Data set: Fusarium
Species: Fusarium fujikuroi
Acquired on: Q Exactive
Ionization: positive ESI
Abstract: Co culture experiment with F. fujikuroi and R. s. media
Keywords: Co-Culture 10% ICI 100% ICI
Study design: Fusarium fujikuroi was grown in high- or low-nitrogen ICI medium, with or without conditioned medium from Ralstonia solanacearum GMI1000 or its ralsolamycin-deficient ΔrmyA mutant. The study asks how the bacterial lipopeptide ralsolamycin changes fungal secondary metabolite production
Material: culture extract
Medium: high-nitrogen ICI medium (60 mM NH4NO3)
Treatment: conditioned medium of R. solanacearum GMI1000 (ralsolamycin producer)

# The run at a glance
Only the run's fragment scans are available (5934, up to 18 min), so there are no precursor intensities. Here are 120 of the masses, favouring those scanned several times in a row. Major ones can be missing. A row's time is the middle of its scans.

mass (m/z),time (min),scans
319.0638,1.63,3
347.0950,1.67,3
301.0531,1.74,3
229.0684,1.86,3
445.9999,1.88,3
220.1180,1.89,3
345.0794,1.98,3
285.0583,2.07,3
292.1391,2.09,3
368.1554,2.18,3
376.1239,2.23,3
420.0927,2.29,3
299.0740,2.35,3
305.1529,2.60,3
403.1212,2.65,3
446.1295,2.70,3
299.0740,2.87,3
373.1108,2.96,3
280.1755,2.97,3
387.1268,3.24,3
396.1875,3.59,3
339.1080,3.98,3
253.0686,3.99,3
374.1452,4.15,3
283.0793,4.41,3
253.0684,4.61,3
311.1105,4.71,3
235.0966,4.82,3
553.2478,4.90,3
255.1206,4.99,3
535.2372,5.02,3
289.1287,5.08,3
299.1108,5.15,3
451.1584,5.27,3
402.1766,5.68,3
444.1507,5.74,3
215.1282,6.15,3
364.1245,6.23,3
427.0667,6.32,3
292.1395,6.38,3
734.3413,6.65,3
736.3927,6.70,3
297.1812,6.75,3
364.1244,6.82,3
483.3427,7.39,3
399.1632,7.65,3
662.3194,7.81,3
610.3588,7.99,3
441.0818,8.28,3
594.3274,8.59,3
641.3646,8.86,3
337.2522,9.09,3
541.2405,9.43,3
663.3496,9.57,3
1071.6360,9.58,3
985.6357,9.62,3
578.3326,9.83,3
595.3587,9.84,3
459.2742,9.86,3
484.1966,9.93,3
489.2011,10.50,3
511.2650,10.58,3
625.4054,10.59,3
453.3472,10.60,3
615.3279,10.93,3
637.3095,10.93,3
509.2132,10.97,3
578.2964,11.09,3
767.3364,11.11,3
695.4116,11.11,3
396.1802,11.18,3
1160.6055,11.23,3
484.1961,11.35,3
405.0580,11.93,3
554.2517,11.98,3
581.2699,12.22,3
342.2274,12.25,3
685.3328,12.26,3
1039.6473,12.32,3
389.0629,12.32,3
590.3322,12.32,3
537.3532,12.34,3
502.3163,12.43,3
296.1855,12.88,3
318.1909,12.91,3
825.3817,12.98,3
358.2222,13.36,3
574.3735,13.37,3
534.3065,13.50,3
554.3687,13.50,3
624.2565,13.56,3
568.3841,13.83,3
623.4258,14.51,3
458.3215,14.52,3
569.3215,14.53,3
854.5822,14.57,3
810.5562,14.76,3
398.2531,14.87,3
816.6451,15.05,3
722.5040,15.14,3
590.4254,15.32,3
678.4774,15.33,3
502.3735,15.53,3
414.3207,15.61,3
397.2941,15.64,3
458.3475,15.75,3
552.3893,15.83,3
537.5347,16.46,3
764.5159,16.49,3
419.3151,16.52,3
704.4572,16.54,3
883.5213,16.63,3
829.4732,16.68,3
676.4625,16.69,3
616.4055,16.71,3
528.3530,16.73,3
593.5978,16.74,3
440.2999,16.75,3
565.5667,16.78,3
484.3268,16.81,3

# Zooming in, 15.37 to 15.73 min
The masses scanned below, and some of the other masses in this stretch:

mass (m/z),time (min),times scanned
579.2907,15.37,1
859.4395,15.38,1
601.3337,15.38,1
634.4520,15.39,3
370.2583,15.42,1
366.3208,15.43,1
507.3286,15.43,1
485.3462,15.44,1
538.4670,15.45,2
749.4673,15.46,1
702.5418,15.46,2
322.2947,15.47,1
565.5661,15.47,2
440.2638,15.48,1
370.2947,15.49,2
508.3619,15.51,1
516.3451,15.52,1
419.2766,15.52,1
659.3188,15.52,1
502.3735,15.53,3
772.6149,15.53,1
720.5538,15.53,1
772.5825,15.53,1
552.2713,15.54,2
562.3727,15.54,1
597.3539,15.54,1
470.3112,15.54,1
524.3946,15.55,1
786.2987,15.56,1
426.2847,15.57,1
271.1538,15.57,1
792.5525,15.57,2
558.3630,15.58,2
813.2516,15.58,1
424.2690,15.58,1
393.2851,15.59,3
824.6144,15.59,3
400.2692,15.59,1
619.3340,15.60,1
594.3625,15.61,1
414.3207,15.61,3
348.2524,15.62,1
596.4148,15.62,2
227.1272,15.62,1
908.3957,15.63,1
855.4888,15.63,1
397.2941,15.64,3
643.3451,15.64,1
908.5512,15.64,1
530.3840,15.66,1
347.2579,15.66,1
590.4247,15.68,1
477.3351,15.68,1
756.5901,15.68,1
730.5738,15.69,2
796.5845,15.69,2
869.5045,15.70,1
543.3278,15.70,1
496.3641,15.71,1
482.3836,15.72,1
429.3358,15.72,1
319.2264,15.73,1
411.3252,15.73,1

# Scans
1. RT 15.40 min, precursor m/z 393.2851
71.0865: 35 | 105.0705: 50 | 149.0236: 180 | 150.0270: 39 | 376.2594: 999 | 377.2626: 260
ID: Best ion formula, uncertain: C21H37N4O3+. Estimated probability 0.64.
Ranked candidates for C21H33N3O3 [M+NH4]+: CC(C)(C)C(=O)Nc1cc(NC(=O)C(C)(C)C)cc(NC(=O)C(C)(C)C)c1 25%; none of these 75%
Fragment ions: 376.2594: C21H34N3O3+ (loss of NH3); 149.0236: C8H5O3+; 105.0705: C8H9+

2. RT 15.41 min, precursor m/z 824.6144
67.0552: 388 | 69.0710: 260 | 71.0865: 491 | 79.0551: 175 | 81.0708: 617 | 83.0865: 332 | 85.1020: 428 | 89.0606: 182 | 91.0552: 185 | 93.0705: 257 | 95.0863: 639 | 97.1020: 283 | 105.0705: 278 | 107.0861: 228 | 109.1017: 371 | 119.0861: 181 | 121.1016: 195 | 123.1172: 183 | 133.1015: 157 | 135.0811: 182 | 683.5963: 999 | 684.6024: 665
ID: Composition C47H87NO8P+; not identified further. Estimated probability 0.99.
Fragment ions: 135.0811: C9H11O+; 133.1015: C10H13+; 123.1172: C9H15+; 121.1016: C9H13+; 119.0861: C9H11+; 109.1017: C8H13+; 107.0861: C8H11+; 105.0705: C8H9+; 97.1020: C7H13+; 95.0863: C7H11+; 93.0705: C7H9+; 91.0552: C7H7+; 85.1020: C6H13+; 83.0865: C6H11+; 81.0708: C6H9+; 79.0551: C6H7+; 71.0865: C5H11+; 69.0710: C5H9+; 67.0552: C5H7+

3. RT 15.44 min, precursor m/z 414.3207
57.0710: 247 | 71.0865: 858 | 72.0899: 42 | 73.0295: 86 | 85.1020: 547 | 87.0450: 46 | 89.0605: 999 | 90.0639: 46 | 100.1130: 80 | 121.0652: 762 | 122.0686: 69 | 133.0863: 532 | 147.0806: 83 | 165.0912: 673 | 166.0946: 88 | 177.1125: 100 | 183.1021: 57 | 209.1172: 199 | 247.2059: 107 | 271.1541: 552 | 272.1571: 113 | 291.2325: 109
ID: Tentatively nonoxynol 4, CCCCCCCCCc1ccc(OCCOCCOCCOCCO)cc1 or a related isomer (C23H40O5, [M+NH4]+). Estimated probability 0.51.
Fragment ions: 271.1541: C14H23O5+ (loss of C9H21N); 209.1172: C12H17O3+; 183.1021: C10H15O3+; 165.0912: C10H13O2+; 147.0806: C10H11O+; 121.0652: C8H9O+; 87.0450: C4H7O2+; 85.1020: C6H13+; 73.0295: C3H5O2+; 71.0865: C5H11+; 57.0710: C4H9+

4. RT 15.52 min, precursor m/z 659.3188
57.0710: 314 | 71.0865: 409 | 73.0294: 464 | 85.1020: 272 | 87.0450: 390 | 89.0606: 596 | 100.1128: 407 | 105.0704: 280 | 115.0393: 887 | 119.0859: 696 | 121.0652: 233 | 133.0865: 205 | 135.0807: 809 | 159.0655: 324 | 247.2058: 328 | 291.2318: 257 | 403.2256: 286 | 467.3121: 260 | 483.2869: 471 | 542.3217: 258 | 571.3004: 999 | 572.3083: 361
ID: Low-mass fragments fit 135.0807 C9H11O+, 133.0865 C6H13O3+, 121.0652 C8H9O+, 119.0859 C9H11+, 115.0393 C5H7O3+, 105.0704 C8H9+, 100.1128 C6H14N+, 89.0606 C4H9O2+, 87.0450 C4H7O2+, 85.1020 C6H13+.

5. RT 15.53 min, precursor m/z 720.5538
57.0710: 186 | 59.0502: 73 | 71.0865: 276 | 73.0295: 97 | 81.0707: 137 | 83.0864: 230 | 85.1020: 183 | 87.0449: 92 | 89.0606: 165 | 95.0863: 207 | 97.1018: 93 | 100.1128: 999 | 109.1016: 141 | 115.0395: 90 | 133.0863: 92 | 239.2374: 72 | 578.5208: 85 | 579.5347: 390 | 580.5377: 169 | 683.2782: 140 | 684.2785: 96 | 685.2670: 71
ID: Best ion formula, uncertain: C39H79NO8P+. Estimated probability 0.84. Class: Glycerophospholipids.
Fragment ions: 579.5347: C37H71O4+ (loss of C2H8NO4P); 239.2374: C16H31O+; 115.0395: C5H7O3+; 109.1016: C8H13+; 100.1128: C6H14N+; 97.1018: C7H13+; 95.0863: C7H11+; 87.0449: C4H7O2+; 85.1020: C6H13+; 83.0864: C6H11+; 81.0707: C6H9+; 73.0295: C3H5O2+; 71.0865: C5H11+; 59.0502: C3H7O+; 57.0710: C4H9+

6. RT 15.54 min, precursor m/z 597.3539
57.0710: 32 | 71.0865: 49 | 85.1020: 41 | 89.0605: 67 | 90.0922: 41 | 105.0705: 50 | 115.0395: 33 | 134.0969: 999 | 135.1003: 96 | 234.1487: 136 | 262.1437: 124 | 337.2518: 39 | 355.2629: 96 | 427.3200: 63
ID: Low-mass fragments fit 134.0969 C9H12N+, 89.0605 C4H9O2+.

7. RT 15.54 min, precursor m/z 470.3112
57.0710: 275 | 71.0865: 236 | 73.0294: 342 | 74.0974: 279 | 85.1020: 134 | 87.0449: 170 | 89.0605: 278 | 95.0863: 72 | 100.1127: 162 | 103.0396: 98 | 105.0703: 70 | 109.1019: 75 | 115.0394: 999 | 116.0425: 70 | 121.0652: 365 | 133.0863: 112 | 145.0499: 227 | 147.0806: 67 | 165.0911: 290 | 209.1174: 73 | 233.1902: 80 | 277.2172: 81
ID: Composition C25H44NO7+; not identified further. Estimated probability 0.96.
Fragment ions: 277.2172: C18H29O2+ (loss of C7H15NO5); 233.1902: C16H25O+; 209.1174: C12H17O3+; 165.0911: C10H13O2+; 147.0806: C10H11O+; 145.0499: C6H9O4+; 121.0652: C8H9O+; 115.0394: C5H7O3+; 109.1019: C8H13+; 105.0703: C8H9+; 103.0396: C4H7O3+; 95.0863: C7H11+; 87.0449: C4H7O2+; 85.1020: C6H13+; 73.0294: C3H5O2+; 71.0865: C5H11+; 57.0710: C4H9+

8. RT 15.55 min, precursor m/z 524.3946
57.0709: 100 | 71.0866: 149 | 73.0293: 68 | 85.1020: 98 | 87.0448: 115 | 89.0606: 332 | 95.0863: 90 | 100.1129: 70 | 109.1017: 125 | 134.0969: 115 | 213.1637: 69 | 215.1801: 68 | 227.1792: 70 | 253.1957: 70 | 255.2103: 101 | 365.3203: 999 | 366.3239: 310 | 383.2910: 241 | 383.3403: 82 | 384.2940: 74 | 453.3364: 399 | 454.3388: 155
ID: C30H54NO6+; most likely C30H50O6 as [M+NH4]+. No structure assigned. Estimated probability 0.77.
Fragment ions: 453.3364: C30H45O3+; 365.3203: C27H41+; 253.1957: C19H25+; 215.1801: C16H23+; 213.1637: C16H21+; 109.1017: C8H13+; 95.0863: C7H11+; 87.0448: C4H7O2+; 85.1020: C6H13+; 73.0293: C3H5O2+; 71.0866: C5H11+; 57.0709: C4H9+

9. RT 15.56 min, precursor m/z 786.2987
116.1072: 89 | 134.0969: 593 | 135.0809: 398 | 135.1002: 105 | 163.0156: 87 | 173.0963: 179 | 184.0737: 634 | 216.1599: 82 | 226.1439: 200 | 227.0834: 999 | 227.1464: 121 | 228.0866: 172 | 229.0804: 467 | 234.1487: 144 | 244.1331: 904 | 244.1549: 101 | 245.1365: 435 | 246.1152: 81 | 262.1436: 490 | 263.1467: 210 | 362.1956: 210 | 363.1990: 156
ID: Low-mass fragments fit 135.0809 C9H11O+, 134.0969 C9H12N+, 116.1072 C6H14NO+.

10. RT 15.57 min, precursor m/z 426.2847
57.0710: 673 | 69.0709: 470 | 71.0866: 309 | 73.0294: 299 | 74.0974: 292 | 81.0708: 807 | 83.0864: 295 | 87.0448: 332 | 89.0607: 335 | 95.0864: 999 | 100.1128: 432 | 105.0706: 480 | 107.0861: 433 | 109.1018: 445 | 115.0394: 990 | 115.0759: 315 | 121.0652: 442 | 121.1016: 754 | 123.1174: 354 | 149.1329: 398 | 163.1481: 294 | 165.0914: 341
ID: Composition C23H40NO6+; not identified further. Estimated probability 0.91.
Fragment ions: 165.0914: C10H13O2+; 163.1481: C12H19+; 149.1329: C11H17+; 123.1174: C9H15+; 121.1016: C9H13+; 121.0652: C8H9O+; 115.0759: C6H11O2+; 115.0394: C5H7O3+; 109.1018: C8H13+; 107.0861: C8H11+; 105.0706: C8H9+; 95.0864: C7H11+; 87.0448: C4H7O2+; 83.0864: C6H11+; 81.0708: C6H9+; 73.0294: C3H5O2+; 71.0866: C5H11+; 69.0709: C5H9+; 57.0710: C4H9+

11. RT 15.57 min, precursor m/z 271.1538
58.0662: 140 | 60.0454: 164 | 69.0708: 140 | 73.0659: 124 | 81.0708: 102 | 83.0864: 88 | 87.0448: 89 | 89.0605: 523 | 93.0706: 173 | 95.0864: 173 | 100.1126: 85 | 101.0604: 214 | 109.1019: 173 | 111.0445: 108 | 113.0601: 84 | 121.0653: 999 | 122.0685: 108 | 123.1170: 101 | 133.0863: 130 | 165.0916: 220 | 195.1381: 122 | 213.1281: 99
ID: C14H23O5+; most likely C14H22O5 as [M+H]+. No structure assigned. Estimated probability 0.94.
Fragment ions: 195.1381: C12H19O2+ (loss of C2H4O3); 165.0916: C10H13O2+ (loss of C4H10O3); 133.0863: C6H13O3+ (loss of C8H10O2); 123.1170: C9H15+ (loss of C5H8O5); 121.0653: C8H9O+ (loss of C6H14O4); 113.0601: C6H9O2+ (loss of C8H14O3); 111.0445: C6H7O2+ (loss of C8H16O3); 109.1019: C8H13+ (loss of C6H10O5); 101.0604: C5H9O2+ (loss of C9H14O3); 95.0864: C7H11+ (loss of C7H12O5); 93.0706: C7H9+ (loss of C7H14O5); 89.0605: C4H9O2+ (loss of C10H14O3); 87.0448: C4H7O2+ (loss of C10H16O3); 83.0864: C6H11+ (loss of C8H12O5); 81.0708: C6H9+ (loss of C8H14O5); 73.0659: C4H9O+ (loss of C10H14O4); 69.0708: C5H9+

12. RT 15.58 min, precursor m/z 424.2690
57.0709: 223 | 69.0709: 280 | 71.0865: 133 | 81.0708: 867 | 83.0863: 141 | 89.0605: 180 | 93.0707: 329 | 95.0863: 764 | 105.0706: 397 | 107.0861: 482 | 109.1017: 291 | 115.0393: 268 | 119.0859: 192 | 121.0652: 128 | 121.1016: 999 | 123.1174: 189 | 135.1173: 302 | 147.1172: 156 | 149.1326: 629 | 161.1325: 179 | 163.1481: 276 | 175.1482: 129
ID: Best ion formula, uncertain: C23H38NO6+. Estimated probability 0.79.
Fragment ions: 175.1482: C13H19+; 163.1481: C12H19+; 161.1325: C12H17+; 149.1326: C11H17+; 147.1172: C11H15+; 135.1173: C10H15+; 123.1174: C9H15+; 121.1016: C9H13+; 121.0652: C8H9O+; 119.0859: C9H11+; 115.0393: C5H7O3+; 109.1017: C8H13+; 107.0861: C8H11+; 105.0706: C8H9+; 95.0863: C7H11+; 93.0707: C7H9+; 83.0863: C6H11+; 81.0708: C6H9+; 71.0865: C5H11+; 69.0709: C5H9+; 57.0709: C4H9+

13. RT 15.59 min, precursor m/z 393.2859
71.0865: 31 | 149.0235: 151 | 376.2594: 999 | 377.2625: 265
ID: Best ion formula, uncertain: C21H37N4O3+. Estimated probability 0.64.
Ranked candidates for C21H33N3O3 [M+NH4]+: CC(C)(C)C(=O)Nc1cc(NC(=O)C(C)(C)C)cc(NC(=O)C(C)(C)C)c1 25%; none of these 75%
Fragment ions: 376.2594: C21H34N3O3+ (loss of NH3); 149.0235: C8H5O3+

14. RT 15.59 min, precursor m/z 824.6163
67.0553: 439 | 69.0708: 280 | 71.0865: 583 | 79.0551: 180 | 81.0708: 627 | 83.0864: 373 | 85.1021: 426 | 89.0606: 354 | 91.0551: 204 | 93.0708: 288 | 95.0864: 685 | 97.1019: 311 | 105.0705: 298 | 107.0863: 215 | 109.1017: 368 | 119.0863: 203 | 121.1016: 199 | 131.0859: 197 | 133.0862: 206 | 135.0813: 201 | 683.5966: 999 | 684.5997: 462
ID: phosphatidylethanolamine; PE 42:4; C47H86NO8P; [M+H]+.
Fragment ions: 683.5966: C45H79O4+ (loss of C2H8NO4P); 135.0813: C9H11O+; 131.0859: C10H11+; 121.1016: C9H13+; 119.0863: C9H11+; 109.1017: C8H13+; 107.0863: C8H11+; 105.0705: C8H9+; 97.1019: C7H13+; 95.0864: C7H11+; 93.0708: C7H9+; 91.0551: C7H7+; 85.1021: C6H13+; 83.0864: C6H11+; 81.0708: C6H9+; 79.0551: C6H7+; 71.0865: C5H11+; 69.0708: C5H9+; 67.0553: C5H7+

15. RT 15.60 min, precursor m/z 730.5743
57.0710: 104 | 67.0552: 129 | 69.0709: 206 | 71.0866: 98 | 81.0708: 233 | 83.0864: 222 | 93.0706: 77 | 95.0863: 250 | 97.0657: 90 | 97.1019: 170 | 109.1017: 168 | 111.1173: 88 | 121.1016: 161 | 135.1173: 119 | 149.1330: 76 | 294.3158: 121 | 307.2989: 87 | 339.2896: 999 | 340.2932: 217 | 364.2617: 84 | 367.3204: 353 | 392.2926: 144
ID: Composition C41H81NO7P+; not identified further. Estimated probability 1.00.
Fragment ions: 392.2926: C20H43NO4P+; 367.3204: C23H43O3+; 364.2617: C18H39NO4P+; 339.2896: C21H39O3+; 294.3158: C20H40N+; 149.1330: C11H17+; 135.1173: C10H15+; 121.1016: C9H13+; 111.1173: C8H15+; 109.1017: C8H13+; 97.1019: C7H13+; 97.0657: C6H9O+; 95.0863: C7H11+; 93.0706: C7H9+; 83.0864: C6H11+; 81.0708: C6H9+; 71.0866: C5H11+; 69.0709: C5H9+; 67.0552: C5H7+; 57.0710: C4H9+

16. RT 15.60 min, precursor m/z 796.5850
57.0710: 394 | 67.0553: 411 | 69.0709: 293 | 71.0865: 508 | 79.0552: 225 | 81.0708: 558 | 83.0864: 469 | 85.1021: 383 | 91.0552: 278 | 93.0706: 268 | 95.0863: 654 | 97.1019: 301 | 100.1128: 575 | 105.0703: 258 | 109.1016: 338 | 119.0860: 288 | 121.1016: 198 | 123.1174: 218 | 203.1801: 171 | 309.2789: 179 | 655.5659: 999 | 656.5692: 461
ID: Level 3: PE 40:4 | C45H82NO8P | [M+H]+.
Fragment ions: 655.5659: C43H75O4+ (loss of C2H8NO4P); 309.2789: C20H37O2+; 203.1801: C15H23+; 123.1174: C9H15+; 121.1016: C9H13+; 119.0860: C9H11+; 109.1016: C8H13+; 105.0703: C8H9+; 100.1128: C6H14N+; 97.1019: C7H13+; 95.0863: C7H11+; 93.0706: C7H9+; 91.0552: C7H7+; 85.1021: C6H13+; 83.0864: C6H11+; 81.0708: C6H9+; 79.0552: C6H7+; 71.0865: C5H11+; 69.0709: C5H9+; 67.0553: C5H7+; 57.0710: C4H9+

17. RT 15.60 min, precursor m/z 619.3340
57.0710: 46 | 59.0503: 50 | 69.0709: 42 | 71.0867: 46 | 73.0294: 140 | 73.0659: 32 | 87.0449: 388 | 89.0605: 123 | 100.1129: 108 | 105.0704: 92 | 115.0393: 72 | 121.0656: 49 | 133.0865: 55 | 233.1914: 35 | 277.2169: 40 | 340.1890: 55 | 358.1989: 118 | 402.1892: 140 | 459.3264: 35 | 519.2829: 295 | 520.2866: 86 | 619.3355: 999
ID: Low-mass fragments fit 133.0865 C6H13O3+, 121.0656 C8H9O+, 115.0393 C5H7O3+, 105.0704 C8H9+, 100.1129 C6H14N+, 89.0605 C4H9O2+, 87.0449 C4H7O2+.

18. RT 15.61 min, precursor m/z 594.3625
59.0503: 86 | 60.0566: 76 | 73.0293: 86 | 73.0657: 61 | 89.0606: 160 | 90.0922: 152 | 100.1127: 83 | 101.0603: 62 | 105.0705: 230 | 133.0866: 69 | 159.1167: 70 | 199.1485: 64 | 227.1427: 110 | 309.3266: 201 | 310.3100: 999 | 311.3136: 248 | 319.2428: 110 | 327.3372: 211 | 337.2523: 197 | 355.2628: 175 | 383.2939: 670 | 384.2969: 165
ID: Low-mass fragments fit 159.1167 C12H15+, 133.0866 C6H13O3+, 105.0705 C8H9+, 101.0603 C5H9O2+, 100.1127 C6H14N+, 90.0922 C4H12NO+, 89.0606 C4H9O2+, 73.0657 C4H9O+, 73.0293 C3H5O2+.

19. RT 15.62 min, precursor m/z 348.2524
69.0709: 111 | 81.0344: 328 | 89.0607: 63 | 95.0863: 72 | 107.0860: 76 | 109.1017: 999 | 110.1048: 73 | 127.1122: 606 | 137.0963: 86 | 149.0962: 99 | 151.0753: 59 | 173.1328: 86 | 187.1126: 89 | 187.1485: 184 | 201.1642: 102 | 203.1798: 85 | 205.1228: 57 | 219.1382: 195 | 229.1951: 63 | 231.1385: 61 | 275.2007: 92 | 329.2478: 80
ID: C21H34NO3+; most likely C21H30O3 as [M+NH4]+. No structure assigned. Estimated probability 0.98.
Fragment ions: 275.2007: C18H27O2+ (loss of C3H7NO); 231.1385: C15H19O2+ (loss of C6H15NO); 229.1951: C17H25+ (loss of C4H9NO3); 219.1382: C14H19O2+ (loss of C7H15NO); 205.1228: C13H17O2+ (loss of C8H17NO); 203.1798: C15H23+ (loss of C6H11NO3); 201.1642: C15H21+ (loss of C6H13NO3); 187.1485: C14H19+ (loss of C7H15NO3); 187.1126: C13H15O+ (loss of C8H19NO2); 173.1328: C13H17+ (loss of C8H17NO3); 151.0753: C9H11O2+ (loss of C12H23NO); 149.0962: C10H13O+ (loss of C11H21NO2); 137.0963: C9H13O+; 127.1122: C8H15O+; 109.1017: C8H13+; 107.0860: C8H11+; 95.0863: C7H11+; 81.0344: C5H5O+; 69.0709: C5H9+

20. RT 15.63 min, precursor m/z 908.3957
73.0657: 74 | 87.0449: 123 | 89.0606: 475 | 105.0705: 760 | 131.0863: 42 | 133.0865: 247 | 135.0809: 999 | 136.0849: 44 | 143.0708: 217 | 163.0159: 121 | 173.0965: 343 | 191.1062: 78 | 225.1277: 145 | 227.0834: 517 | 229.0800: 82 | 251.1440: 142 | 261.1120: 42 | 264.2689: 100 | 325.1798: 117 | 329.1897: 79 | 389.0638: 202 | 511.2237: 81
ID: Low-mass fragments fit 135.0809 C9H11O+, 133.0865 C6H13O3+, 105.0705 C8H9+, 89.0606 C4H9O2+, 87.0449 C4H7O2+, 73.0657 C4H9O+.

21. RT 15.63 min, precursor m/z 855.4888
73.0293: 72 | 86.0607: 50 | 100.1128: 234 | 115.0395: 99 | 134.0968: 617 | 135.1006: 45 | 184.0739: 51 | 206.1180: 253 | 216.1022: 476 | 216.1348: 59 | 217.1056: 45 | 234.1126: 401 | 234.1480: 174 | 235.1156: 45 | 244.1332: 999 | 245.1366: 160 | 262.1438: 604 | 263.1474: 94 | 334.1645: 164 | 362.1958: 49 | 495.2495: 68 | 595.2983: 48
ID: Low-mass fragments fit 134.0968 C9H12N+, 115.0395 C5H7O3+, 100.1128 C6H14N+, 73.0293 C3H5O2+.

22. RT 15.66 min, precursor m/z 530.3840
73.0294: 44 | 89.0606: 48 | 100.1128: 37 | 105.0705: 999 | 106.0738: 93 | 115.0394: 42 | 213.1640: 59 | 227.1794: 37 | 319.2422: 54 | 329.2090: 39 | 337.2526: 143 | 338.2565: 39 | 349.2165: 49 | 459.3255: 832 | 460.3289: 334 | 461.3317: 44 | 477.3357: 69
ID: C32H52NO5+; most likely C32H48O5 as [M+NH4]+. No structure assigned. Estimated probability 0.97.
Ranked candidates for C32H48O5 [M+NH4]+: Cc1ccc(COC(=O)CCC(C)C2CCC3C4C(O)CC5CC(O)CCC5(C)C4CC(O)C23C)cc1 17%; CC(CCC(=O)OCCc1ccccc1)C1CCC2C3C(O)CC4CC(O)CCC4(C)C3CC(O)C12C (in silico) 9%; none of these 74%
Fragment ions: 459.3255: C32H43O2+; 337.2526: C24H33O+ (loss of C8H19NO4); 213.1640: C16H21+; 115.0394: C5H7O3+; 105.0705: C8H9+; 73.0294: C3H5O2+

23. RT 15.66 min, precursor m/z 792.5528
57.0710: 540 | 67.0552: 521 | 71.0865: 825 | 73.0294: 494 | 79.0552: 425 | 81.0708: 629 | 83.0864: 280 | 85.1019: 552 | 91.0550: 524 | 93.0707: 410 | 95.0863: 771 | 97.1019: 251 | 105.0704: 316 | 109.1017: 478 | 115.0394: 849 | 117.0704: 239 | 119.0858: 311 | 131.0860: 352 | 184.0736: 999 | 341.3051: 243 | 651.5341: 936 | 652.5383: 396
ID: Composition C45H79NO8P+; not identified further. Estimated probability 0.99.
Fragment ions: 341.3051: C21H41O3+; 184.0736: C5H15NO4P+; 131.0860: C10H11+; 119.0858: C9H11+; 117.0704: C9H9+; 115.0394: C5H7O3+; 109.1017: C8H13+; 105.0704: C8H9+; 97.1019: C7H13+; 95.0863: C7H11+; 93.0707: C7H9+; 91.0550: C7H7+; 85.1019: C6H13+; 83.0864: C6H11+; 81.0708: C6H9+; 79.0552: C6H7+; 73.0294: C3H5O2+; 71.0865: C5H11+; 67.0552: C5H7+; 57.0710: C4H9+

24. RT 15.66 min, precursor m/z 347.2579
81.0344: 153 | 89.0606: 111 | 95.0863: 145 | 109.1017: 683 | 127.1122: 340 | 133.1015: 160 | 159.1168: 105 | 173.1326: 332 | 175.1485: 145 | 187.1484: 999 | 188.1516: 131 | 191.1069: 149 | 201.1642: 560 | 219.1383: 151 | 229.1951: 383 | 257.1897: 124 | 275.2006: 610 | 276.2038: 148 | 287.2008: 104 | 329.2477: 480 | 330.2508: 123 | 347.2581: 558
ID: Composition C22H35O3+; not identified further. Estimated probability 1.00.
Fragment ions: 347.2581: C22H35O3+ precursor; 329.2477: C22H33O2+ (loss of H2O); 287.2008: C19H27O2+ (loss of C3H8O); 275.2006: C18H27O2+ (loss of C4H8O); 229.1951: C17H25+ (loss of C5H10O3); 219.1383: C14H19O2+ (loss of C8H16O); 201.1642: C15H21+ (loss of C7H14O3); 191.1069: C12H15O2+ (loss of C10H20O); 187.1484: C14H19+ (loss of C8H16O3); 175.1485: C13H19+ (loss of C9H16O3); 173.1326: C13H17+ (loss of C9H18O3); 159.1168: C12H15+ (loss of C10H20O3); 133.1015: C10H13+; 127.1122: C8H15O+; 109.1017: C8H13+; 95.0863: C7H11+; 81.0344: C5H5O+

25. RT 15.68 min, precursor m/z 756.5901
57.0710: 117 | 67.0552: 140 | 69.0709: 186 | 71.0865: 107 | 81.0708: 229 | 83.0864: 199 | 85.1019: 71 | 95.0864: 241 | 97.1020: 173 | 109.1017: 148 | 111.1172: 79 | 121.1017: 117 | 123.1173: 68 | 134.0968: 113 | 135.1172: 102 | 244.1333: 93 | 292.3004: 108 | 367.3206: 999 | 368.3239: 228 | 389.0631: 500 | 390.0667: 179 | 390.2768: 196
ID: C43H83NO7P+; most likely C43H82NO7P as [M+H]+. No structure assigned. Estimated probability 0.96. Class: Glycerophospholipids.
Fragment ions: 390.2768: C20H41NO4P+; 367.3206: C23H43O3+; 292.3004: C20H38N+; 244.1333: C15H18NO2+; 135.1172: C10H15+; 134.0968: C9H12N+; 123.1173: C9H15+; 121.1017: C9H13+; 111.1172: C8H15+; 109.1017: C8H13+; 97.1020: C7H13+; 95.0864: C7H11+; 85.1019: C6H13+; 83.0864: C6H11+; 81.0708: C6H9+; 71.0865: C5H11+; 69.0709: C5H9+; 67.0552: C5H7+; 57.0710: C4H9+

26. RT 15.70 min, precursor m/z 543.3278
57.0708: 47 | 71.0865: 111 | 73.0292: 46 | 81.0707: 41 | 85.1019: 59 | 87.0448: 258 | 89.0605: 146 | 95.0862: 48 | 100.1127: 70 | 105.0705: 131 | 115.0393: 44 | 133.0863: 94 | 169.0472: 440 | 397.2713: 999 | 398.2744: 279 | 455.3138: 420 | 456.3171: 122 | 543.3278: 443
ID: Best ion formula, uncertain: C30H48NaO7+. Estimated probability 0.60.
Fragment ions: 543.3278: C30H48NaO7+ precursor; 455.3138: C27H44NaO4+ (loss of C3H4O3); 397.2713: C24H38NaO3+ (loss of C6H10O4); 169.0472: C6H10NaO4+; 115.0393: C5H7O3+; 105.0705: C8H9+; 95.0862: C7H11+; 87.0448: C4H7O2+; 85.1019: C6H13+; 81.0707: C6H9+; 73.0292: C3H5O2+; 71.0865: C5H11+; 57.0708: C4H9+

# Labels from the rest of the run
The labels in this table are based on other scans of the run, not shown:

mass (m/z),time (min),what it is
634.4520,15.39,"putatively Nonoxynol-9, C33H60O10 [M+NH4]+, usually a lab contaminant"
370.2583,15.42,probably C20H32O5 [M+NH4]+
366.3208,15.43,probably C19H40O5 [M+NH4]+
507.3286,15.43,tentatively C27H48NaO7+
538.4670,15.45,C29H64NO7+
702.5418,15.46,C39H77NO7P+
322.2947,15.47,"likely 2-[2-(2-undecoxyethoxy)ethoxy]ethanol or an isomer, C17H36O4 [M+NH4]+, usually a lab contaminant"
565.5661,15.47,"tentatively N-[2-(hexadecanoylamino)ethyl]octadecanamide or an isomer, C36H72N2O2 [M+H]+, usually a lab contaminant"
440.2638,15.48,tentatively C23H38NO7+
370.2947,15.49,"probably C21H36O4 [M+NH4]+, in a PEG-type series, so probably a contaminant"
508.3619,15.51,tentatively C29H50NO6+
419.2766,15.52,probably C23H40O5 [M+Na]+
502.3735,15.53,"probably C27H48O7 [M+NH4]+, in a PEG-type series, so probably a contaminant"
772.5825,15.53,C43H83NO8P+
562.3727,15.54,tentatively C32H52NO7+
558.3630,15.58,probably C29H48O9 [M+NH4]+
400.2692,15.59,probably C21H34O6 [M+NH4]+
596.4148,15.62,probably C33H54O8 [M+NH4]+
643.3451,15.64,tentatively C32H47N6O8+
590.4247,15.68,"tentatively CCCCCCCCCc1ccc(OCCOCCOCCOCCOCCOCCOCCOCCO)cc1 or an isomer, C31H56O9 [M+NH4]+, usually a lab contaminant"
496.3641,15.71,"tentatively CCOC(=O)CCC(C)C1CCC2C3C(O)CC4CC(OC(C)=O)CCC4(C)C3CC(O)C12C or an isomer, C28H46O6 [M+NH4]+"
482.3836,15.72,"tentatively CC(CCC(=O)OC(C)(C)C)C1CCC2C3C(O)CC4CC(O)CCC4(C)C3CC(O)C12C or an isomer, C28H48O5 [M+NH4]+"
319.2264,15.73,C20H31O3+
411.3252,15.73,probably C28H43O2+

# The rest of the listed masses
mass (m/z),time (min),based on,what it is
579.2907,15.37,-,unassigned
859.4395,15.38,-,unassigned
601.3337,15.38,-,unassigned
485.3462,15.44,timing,"probably [M+H]+ of the molecule that gives 502.3735 (C27H48O7), in a PEG-type series, so probably a contaminant"
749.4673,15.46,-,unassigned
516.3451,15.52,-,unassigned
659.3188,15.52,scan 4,unassigned
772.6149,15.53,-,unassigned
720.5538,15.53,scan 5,tentatively C39H79NO8P+
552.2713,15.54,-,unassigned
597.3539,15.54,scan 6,unassigned
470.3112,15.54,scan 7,C25H44NO7+
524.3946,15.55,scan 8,probably C30H50O6 [M+NH4]+
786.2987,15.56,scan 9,unassigned
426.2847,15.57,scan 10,C23H40NO6+
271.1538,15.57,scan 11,probably C14H22O5 [M+H]+
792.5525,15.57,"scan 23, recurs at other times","C45H79NO8P+ (perhaps background, or a peak's tail)"
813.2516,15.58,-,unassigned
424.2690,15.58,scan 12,tentatively C23H38NO6+
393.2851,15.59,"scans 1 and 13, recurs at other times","tentatively C21H37N4O3+ (perhaps background, or a peak's tail)"
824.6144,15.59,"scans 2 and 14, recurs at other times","PE 42:4, C47H86NO8P [M+H]+ (perhaps background, or a peak's tail)"
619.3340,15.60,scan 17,unassigned
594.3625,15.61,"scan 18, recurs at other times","unassigned (perhaps background, or a peak's tail)"
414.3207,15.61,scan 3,"tentatively nonoxynol 4 or an isomer, C23H40O5 [M+NH4]+, usually a lab contaminant"
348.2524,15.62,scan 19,probably C21H30O3 [M+NH4]+
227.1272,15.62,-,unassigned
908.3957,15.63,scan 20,unassigned
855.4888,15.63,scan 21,unassigned
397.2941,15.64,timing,"probably [M+H]+ of the molecule that gives 414.3207 (tentatively nonoxynol 4 or an isomer), usually a lab contaminant"
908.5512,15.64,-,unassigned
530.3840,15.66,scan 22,probably C32H48O5 [M+NH4]+
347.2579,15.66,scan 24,C22H35O3+
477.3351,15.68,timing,probably [M+H-2H2O]+ of the molecule that gives 530.3840 (C32H48O5)
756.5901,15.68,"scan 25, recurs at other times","probably C43H82NO7P [M+H]+ (perhaps background, or a peak's tail)"
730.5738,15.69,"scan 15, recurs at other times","C41H81NO7P+ (perhaps background, or a peak's tail)"
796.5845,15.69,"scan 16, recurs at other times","PE 40:4, C45H82NO8P [M+H]+ (perhaps background, or a peak's tail)"
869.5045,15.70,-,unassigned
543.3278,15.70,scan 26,tentatively C30H48NaO7+
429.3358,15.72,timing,probably [M+H-2H2O]+ of the molecule that gives 482.3836 (C28H48O5)

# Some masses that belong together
- At 15.53 min, 2 masses probably come from one molecule, C27H48O7, in a PEG-type series, so probably a contaminant: 502.3735 [M+NH4]+ and 485.3462 [M+H]+.
- At 15.61 min, 2 masses probably come from one molecule, tentatively nonoxynol 4 or an isomer (C23H40O5), usually a lab contaminant: 414.3207 [M+NH4]+ and 397.2941 [M+H]+.
- At 15.66 min, 2 masses probably come from one molecule, C32H48O5: 530.3840 [M+NH4]+ and 477.3351 [M+H-2H2O]+.
- At 15.72 min, 2 masses probably come from one molecule, tentatively CC(CCC(=O)OC(C)(C)C)C1CCC2C3C(O)CC4CC(O)CCC4(C)C3CC(O)C12C or an isomer (C28H48O5): 482.3836 [M+NH4]+ and 429.3358 [M+H-2H2O]+.